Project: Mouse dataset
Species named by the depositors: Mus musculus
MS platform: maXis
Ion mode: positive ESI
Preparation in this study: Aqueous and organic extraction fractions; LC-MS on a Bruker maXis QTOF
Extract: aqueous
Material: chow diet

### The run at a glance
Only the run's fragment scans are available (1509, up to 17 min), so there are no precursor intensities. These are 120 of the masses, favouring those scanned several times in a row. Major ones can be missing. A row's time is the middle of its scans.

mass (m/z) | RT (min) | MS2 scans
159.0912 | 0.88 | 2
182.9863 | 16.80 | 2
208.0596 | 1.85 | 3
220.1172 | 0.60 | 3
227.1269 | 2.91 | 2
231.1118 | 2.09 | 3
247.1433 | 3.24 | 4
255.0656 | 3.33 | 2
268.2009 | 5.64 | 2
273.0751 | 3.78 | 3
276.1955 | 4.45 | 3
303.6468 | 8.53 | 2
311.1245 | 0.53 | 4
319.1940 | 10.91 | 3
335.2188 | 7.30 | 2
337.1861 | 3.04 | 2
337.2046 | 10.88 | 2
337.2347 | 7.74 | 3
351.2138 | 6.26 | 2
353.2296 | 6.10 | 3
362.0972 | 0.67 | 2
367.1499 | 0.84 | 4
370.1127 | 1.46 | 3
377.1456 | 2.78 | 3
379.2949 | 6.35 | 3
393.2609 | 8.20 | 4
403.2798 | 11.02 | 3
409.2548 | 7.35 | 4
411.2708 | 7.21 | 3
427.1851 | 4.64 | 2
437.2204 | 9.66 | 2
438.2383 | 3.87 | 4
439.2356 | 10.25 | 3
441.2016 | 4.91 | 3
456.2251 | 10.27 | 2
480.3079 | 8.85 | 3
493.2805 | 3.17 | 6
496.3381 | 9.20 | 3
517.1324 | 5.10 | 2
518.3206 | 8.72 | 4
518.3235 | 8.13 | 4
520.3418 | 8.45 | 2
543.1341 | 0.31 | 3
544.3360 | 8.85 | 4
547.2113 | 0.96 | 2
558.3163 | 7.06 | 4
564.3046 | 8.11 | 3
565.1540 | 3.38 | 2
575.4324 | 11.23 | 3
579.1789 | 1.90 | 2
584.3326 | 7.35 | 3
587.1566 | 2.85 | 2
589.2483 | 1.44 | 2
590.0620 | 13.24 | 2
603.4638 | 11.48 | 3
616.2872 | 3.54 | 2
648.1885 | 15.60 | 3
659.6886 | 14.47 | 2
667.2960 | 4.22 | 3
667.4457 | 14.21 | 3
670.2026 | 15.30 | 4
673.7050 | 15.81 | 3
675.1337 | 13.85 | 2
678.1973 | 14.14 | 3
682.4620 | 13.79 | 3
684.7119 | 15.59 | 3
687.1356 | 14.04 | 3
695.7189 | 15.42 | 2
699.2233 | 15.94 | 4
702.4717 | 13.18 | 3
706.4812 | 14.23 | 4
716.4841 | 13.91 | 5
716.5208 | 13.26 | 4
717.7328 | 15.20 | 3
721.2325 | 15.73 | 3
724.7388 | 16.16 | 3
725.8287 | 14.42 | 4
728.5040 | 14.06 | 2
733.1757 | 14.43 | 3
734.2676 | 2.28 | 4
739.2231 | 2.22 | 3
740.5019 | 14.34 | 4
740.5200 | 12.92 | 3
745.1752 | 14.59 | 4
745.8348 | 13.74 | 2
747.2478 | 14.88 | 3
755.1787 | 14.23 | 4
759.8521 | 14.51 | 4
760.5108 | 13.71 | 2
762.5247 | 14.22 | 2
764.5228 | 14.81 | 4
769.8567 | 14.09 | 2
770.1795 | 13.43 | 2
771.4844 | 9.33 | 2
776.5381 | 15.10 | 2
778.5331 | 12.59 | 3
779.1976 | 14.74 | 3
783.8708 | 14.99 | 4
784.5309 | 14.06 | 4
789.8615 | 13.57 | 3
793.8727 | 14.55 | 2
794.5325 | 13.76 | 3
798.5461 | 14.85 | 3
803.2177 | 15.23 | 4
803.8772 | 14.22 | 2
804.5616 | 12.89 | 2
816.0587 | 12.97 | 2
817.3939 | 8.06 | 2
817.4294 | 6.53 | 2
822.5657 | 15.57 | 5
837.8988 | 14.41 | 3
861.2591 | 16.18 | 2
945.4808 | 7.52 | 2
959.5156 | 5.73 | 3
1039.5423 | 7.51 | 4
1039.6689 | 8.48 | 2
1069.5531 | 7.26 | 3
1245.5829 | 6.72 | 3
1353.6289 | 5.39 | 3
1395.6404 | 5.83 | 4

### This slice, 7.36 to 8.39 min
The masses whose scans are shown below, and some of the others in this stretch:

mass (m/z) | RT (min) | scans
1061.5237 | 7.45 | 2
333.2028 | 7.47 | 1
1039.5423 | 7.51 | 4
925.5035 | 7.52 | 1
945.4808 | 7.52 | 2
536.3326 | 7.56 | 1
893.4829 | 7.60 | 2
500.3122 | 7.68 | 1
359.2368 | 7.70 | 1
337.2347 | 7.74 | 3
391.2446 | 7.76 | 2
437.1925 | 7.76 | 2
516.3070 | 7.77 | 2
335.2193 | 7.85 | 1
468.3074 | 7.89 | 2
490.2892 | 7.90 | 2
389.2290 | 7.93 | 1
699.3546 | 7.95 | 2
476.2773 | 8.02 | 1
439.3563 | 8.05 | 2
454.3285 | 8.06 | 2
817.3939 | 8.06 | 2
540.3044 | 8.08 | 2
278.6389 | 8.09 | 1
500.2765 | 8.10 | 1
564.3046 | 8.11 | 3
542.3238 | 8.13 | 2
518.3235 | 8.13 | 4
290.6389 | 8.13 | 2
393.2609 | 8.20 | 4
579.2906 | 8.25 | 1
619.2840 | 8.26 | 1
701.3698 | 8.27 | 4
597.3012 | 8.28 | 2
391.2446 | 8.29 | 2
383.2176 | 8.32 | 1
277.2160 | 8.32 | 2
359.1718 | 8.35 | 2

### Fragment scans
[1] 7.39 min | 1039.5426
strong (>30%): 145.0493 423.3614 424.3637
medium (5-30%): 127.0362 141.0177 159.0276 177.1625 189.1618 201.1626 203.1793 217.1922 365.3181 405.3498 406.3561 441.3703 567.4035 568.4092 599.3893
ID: Likely 3-Rha(1-2)Ara(1-2)GluA-22-DDMP Soyasaponenol B (NMR), CC1=C(O)C(=O)CC(OC2CC(C)(C)CC3C4=CCC5C6(C)CCC(OC7OC(C(=O)O)C(O)C(O)C7OC7OCC(O)C(O)C7OC7OC(C)C(O)C(O)C7O)C(C)(CO)C6CCC5(C)C4(C)CCC23C)O1 or a close isomer (C53H82O20, [M+H]+). Estimated probability 0.79.
Annotated peaks: 141.0177 C6H5O4+; 145.0493 C6H9O4+; 159.0276 C6H7O5+; 177.1625 C13H21+; 201.1626 C15H21+; 203.1793 C15H23+; 365.3181 C27H41+; 405.3498 C30H45+; 423.3614 C30H47O+; 441.3703 C30H49O2+; 599.3893 C36H55O7+

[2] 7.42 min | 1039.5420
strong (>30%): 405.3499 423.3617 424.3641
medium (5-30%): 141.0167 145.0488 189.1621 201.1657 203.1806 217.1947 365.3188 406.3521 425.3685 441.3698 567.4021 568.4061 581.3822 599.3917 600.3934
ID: Likely 3-Rha(1-2)Ara(1-2)GluA-22-DDMP Soyasaponenol B (NMR), CC1=C(O)C(=O)CC(OC2CC(C)(C)CC3C4=CCC5C6(C)CCC(OC7OC(C(=O)O)C(O)C(O)C7OC7OCC(O)C(O)C7OC7OC(C)C(O)C(O)C7O)C(C)(CO)C6CCC5(C)C4(C)CCC23C)O1 or a close isomer (C53H82O20, [M+H]+). Estimated probability 0.79.
Annotated peaks: 141.0167 C6H5O4+; 145.0488 C6H9O4+; 189.1621 C14H21+; 217.1947 C16H25+; 365.3188 C27H41+; 405.3499 C30H45+; 423.3617 C30H47O+; 441.3698 C30H49O2+; 581.3822 C36H53O6+; 599.3917 C36H55O7+

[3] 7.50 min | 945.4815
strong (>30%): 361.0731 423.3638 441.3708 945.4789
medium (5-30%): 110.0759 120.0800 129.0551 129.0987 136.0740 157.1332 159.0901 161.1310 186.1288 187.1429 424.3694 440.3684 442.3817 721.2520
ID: By mass alone: 129.0551 C6H9O3+, 120.0800 C8H10N+. No confident formula. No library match.

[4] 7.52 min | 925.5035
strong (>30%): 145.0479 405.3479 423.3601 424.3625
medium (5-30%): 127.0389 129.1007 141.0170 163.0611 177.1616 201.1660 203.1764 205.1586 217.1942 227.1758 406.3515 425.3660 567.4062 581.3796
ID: By mass alone: 127.0389 C6H7O3+. No confident formula. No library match.

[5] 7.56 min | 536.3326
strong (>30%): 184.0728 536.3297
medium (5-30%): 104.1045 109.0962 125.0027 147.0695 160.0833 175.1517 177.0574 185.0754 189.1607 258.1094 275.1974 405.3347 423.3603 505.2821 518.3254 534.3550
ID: The ion is C26H51NO8P+. Estimated probability 0.94. Class: Glycerophospholipids.
Annotated peaks: 177.0574 C13H7N+•; 184.0728 C5H15NO4P+; 258.1094 C8H21NO6P+; 518.3254 C26H49NO7P+ (H2O lost); 536.3297 precursor

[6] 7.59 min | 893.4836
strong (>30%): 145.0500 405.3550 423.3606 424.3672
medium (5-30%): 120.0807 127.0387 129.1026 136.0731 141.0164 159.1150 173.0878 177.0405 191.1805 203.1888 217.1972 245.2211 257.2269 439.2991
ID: By mass alone: 129.1026 C6H13N2O+, 120.0807 C8H10N+. No confident formula. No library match.

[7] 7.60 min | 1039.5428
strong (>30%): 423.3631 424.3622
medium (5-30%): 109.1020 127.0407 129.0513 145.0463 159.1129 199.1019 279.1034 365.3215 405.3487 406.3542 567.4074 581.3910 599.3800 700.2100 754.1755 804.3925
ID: The ion is C53H83O20+. A better scan would help confirm this. Some main peaks are unassigned, so the spectrum may be mixed.

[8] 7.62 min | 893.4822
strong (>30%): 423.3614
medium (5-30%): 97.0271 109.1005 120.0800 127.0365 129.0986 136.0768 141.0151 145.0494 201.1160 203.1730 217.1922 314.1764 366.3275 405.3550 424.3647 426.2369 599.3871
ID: By mass alone: 120.0800 C8H10N+, 109.1005 C8H13+. No confident formula. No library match.

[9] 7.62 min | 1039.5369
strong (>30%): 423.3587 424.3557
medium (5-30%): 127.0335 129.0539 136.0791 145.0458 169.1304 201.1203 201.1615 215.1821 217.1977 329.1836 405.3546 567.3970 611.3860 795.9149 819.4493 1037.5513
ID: No confident formula. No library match.

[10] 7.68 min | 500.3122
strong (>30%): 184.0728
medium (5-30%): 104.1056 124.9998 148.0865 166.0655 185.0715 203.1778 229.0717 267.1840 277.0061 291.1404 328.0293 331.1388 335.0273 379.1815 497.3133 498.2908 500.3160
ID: Tentative composition C26H47NO6P+. Estimated probability 0.79. Class: Glycerophospholipids.
Annotated peaks: 104.1056 C5H14NO+; 124.9998 C2H6O4P+; 166.0655 C12H8N+; 184.0728 C5H15NO4P+; 203.1778 C15H23+; 500.3160 precursor

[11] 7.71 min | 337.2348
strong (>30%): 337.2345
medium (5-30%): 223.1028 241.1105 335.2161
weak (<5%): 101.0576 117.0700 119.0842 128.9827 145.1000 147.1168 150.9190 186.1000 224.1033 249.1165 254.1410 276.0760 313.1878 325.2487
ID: By mass alone: 145.1000 C11H13+, 117.0700 C9H9+. No confident formula. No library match.

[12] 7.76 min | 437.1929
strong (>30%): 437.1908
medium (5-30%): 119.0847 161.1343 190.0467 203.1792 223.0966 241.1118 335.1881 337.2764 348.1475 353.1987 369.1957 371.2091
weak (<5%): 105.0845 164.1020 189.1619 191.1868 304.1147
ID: Tentative composition C24H30NaO6+. Another ion of the same compound would help confirm this.

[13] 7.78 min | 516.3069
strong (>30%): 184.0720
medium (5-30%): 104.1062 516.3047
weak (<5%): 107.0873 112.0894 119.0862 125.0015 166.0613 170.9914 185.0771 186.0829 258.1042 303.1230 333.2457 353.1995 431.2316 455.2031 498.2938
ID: [M+H]+ of LPC 18:4, C26H46NO7P (rule-based lipid annotation). Double-bond position and branching are not determined.
Annotated peaks: 104.1062 C5H14NO+; 184.0720 C5H15NO4P+; 516.3047 precursor

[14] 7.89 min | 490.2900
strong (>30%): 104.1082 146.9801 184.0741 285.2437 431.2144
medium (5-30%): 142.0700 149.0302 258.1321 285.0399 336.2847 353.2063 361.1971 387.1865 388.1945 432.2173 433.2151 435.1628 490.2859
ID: A weak lead: LPC 14:0, C22H46NO7P, [M+Na]+.

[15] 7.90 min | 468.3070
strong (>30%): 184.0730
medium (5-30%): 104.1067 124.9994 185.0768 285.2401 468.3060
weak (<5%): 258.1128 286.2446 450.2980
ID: Comes out with scan 14, and the two masses fit one molecule, C22H46NO7P, as [M+Na]+ there and [M+H]+ here. lysophosphatidylcholine; LPC 14:0; C22H46NO7P; [M+H]+.
Annotated peaks: 104.1067 C5H14NO+; 124.9994 C2H6O4P+; 184.0730 C5H15NO4P+; 285.2401 C17H33O3+; 468.3060 precursor

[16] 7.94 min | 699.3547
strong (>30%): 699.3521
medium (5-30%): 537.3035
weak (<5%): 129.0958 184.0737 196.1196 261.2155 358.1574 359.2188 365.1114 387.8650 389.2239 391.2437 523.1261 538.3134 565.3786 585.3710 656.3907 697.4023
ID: Losses from the precursor: C6H10O5 to 537.3035. No confident formula. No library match.

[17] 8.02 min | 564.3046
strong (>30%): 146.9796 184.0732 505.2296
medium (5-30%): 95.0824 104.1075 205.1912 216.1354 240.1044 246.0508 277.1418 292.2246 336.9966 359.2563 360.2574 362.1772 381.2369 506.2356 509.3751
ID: Tentative composition C28H48NNaO7P+. Estimated probability 0.74.
Annotated peaks: 104.1075 C5H14NO+; 216.1354 C12H19NNaO+; 505.2296 C25H39NaO7P+ (C3H9N lost)

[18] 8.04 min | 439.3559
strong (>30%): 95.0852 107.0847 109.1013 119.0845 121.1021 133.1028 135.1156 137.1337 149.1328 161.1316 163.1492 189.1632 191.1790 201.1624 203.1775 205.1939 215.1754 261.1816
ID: Level 4: C30H47O2+.
Annotated peaks: 95.0852 C7H11+; 107.0847 C8H11+; 109.1013 C8H13+; 119.0845 C9H11+; 135.1156 C10H15+; 149.1328 C11H17+; 161.1316 C12H17+; 189.1632 C14H21+; 191.1790 C14H23+; 201.1624 C15H21+; 203.1775 C15H23+; 205.1939 C15H25+

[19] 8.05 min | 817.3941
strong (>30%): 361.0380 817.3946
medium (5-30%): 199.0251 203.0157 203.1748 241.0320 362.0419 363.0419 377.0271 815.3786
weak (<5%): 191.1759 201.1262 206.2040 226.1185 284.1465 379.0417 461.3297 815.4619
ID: Likely formula C41H62O15 ([M+Na]+, ion C41H62NaO15+). Estimated probability 0.74.
Annotated peaks: 203.0157 C5H8NaO7+; 817.3946 precursor
Ranked candidates for C41H62O15 [M+Na]+: Betavulgaroside IV, CC1(C)CCC2(C(=O)O)CCC3(C)C(=CCC4C5(C)CCC(OC6OC(C(=O)O)C(O)C(OC(OCC(=O)O)C(O)C(=O)O)C6O)C(C)(C)C5CCC43C)C2C1: 39%; something else: 61%

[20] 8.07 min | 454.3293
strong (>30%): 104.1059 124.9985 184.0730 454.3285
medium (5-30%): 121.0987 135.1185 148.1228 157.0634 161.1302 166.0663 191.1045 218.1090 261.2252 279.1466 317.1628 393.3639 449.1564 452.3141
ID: Tentative composition C22H49NO6P+. Estimated probability 0.86.
Annotated peaks: 104.1059 C5H14NO+; 124.9985 C2H6O4P+; 157.0634 C11H9O+; 184.0730 C5H15NO4P+; 454.3285 precursor

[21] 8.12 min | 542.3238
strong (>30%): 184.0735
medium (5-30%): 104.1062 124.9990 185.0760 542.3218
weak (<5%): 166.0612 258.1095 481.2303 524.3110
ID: lysophosphatidylcholine; LPC 20:5; C28H48NO7P; [M+H]+. The chain is known only by its carbons and double bonds.
Annotated peaks: 104.1062 C5H14NO+; 124.9990 C2H6O4P+; 184.0735 C5H15NO4P+; 542.3218 precursor

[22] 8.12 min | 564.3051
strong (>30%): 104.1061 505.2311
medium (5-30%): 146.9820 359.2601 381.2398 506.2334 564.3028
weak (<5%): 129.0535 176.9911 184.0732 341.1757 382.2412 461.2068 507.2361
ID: Appears at about the same time as scan 21, and together they fit one molecule, C28H48NO7P, as [M+H]+ there and [M+Na]+ here. Likely the lipid LPC 20:5 (C28H48NO7P, [M+Na]+). Estimated probability 0.72.
Annotated peaks: 104.1061 C5H14NO+; 146.9820 C2H5NaO4P+; 461.2068 C23H35NaO6P+; 505.2311 C25H39NaO7P+ (C3H9N lost); 564.3028 precursor

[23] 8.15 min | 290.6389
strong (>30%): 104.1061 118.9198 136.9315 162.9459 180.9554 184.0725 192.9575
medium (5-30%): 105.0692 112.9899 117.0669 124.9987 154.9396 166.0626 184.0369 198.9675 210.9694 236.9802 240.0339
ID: No confident formula. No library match.

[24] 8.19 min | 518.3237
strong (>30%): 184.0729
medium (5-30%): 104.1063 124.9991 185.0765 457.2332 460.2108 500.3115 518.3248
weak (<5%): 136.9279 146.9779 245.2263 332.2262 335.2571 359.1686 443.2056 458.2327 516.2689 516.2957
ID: A weak lead: LPC 18:3, C26H48NO7P, [M+H]+. Estimated probability 0.58.
Annotated peaks: 104.1063 C5H14NO+; 124.9991 C2H6O4P+; 184.0729 C5H15NO4P+; 245.2263 C18H29+; 500.3115 C26H47NO6P+ (H2O lost); 518.3248 precursor

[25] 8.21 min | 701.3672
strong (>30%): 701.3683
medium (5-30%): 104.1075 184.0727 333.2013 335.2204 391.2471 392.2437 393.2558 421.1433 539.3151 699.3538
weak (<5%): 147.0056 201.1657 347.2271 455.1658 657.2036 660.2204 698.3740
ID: Losses from the precursor: C6H10O5 to 539.3151. By mass alone: 104.1075 C5H14NO+. Ranked ion formulas (unconfirmed): C41H51F2N4O2S+, score 0.31. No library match.

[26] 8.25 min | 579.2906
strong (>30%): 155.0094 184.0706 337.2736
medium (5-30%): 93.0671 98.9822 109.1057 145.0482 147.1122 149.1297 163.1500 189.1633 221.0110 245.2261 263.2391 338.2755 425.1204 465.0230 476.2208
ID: By mass alone: 147.1122 C6H15N2O2+. No confident formula. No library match.

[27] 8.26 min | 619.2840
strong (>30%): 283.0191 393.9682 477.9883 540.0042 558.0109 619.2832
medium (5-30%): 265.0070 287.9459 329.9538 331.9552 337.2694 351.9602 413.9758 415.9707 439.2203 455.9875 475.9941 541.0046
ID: The ion is C27H49NaO12P+. Another ion of the same compound would help confirm this. Some main peaks are unassigned, so the spectrum may be mixed.

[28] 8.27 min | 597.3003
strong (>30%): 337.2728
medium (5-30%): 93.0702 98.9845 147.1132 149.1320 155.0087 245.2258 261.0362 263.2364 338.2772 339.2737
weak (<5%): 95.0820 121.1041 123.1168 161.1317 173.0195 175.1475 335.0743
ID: A weak lead: LPI 18:2, C27H49O12P, [M+H]+. Estimated probability 0.65.
Annotated peaks: 93.0702 C7H9+; 98.9845 H4O4P+; 123.1168 C9H15+; 149.1320 C11H17+; 161.1317 C12H17+; 173.0195 C3H10O6P+; 175.1475 C13H19+; 245.2258 C18H29+; 261.0362 C6H14O9P+; 263.2364 C18H31O+; 335.0743 C9H20O11P+; 337.2728 C21H37O3+

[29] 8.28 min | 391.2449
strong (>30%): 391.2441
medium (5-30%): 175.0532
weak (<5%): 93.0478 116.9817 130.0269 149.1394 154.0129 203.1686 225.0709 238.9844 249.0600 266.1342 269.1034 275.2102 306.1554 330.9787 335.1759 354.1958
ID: Tentative composition C21H36NaO5+.

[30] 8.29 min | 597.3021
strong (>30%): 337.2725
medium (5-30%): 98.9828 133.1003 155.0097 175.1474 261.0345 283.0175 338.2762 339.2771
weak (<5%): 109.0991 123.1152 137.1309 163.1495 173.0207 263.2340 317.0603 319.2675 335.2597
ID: A weak lead: LPI 18:2, C27H49O12P, [M+H]+. Estimated probability 0.65.
Annotated peaks: 98.9828 H4O4P+; 133.1003 C10H13+; 155.0097 C3H8O5P+; 173.0207 C3H10O6P+; 175.1474 C13H19+; 261.0345 C6H14O9P+; 337.2725 C21H37O3+

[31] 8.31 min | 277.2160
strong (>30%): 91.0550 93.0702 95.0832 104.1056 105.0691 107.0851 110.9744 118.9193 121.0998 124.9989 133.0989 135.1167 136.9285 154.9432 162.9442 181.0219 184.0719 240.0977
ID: By mass alone: 135.1167 C10H15+, 107.0851 C8H11+, 105.0691 C8H9+, 93.0702 C7H9+, 91.0550 C7H7+. No confident formula. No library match.

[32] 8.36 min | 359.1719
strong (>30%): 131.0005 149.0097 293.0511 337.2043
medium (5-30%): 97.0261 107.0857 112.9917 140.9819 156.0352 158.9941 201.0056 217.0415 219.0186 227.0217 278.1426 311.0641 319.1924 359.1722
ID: By mass alone: 107.0857 C8H11+. No confident formula. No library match.

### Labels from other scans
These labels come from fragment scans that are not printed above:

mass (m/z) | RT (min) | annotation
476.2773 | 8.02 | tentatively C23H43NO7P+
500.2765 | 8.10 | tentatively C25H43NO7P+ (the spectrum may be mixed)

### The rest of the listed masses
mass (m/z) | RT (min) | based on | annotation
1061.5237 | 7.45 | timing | probably [M+Na]+ of the molecule that gives 1039.5423 (C53H82O20)
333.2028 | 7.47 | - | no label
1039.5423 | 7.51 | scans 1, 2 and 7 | likely 3-Rha(1-2)Ara(1-2)GluA-22-DDMP Soyasaponenol B (NMR) or an isomer, C53H82O20 [M+H]+
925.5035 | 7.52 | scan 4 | no label
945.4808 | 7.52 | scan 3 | no label
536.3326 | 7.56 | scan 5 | C26H51NO8P+
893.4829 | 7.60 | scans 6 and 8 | no label
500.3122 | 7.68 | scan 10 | tentatively C26H47NO6P+
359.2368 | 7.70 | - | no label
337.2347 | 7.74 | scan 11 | no label
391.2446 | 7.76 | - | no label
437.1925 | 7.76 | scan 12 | tentatively C24H30NaO6+
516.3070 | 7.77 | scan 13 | LPC 18:4, C26H46NO7P [M+H]+
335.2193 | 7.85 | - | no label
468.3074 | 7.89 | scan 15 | LPC 14:0, C22H46NO7P [M+H]+
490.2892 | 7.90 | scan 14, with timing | probably [M+Na]+ of the molecule that gives 468.3074 (LPC 14:0)
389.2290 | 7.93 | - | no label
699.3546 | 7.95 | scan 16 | no label
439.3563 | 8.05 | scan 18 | C30H47O2+
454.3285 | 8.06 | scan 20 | tentatively C22H49NO6P+
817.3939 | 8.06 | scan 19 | probably C41H62O15 [M+Na]+
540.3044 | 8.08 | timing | probably [M+Na]+ of the molecule that gives 518.3235 (tentatively LPC 18:3)
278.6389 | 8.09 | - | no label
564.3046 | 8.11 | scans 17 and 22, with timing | probably [M+Na]+ of the molecule that gives 542.3238 (LPC 20:5)
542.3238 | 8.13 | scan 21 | LPC 20:5, C28H48NO7P [M+H]+
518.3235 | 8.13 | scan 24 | tentatively LPC 18:3, C26H48NO7P [M+H]+
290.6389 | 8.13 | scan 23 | no label
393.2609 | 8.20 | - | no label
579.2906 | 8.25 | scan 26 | no label
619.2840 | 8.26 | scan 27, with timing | probably [M+Na]+ of the molecule that gives 597.3012 (tentatively LPI 18:2)
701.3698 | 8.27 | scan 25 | no label
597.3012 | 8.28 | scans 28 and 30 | tentatively LPI 18:2, C27H49O12P [M+H]+
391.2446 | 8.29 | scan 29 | tentatively C21H36NaO5+
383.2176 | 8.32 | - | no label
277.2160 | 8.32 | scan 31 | no label
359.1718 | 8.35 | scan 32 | no label

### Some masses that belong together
- At 7.51 min, 2 masses probably come from one molecule, likely 3-Rha(1-2)Ara(1-2)GluA-22-DDMP Soyasaponenol B (NMR) or an isomer (C53H82O20): 1039.5423 [M+H]+ and 1061.5237 [M+Na]+.
- At 7.89 min, 2 masses probably come from one molecule, LPC 14:0 (C22H46NO7P): 468.3074 [M+H]+ and 490.2892 [M+Na]+.
- At 8.13 min, 2 masses probably come from one molecule, LPC 20:5 (C28H48NO7P): 542.3238 [M+H]+ and 564.3046 [M+Na]+.
- At 8.13 min, 2 masses probably come from one molecule, tentatively LPC 18:3 (C26H48NO7P): 518.3235 [M+H]+ and 540.3044 [M+Na]+.
- At 8.28 min, 2 masses probably come from one molecule, tentatively LPI 18:2 (C27H49O12P): 597.3012 [M+H]+ and 619.2840 [M+Na]+.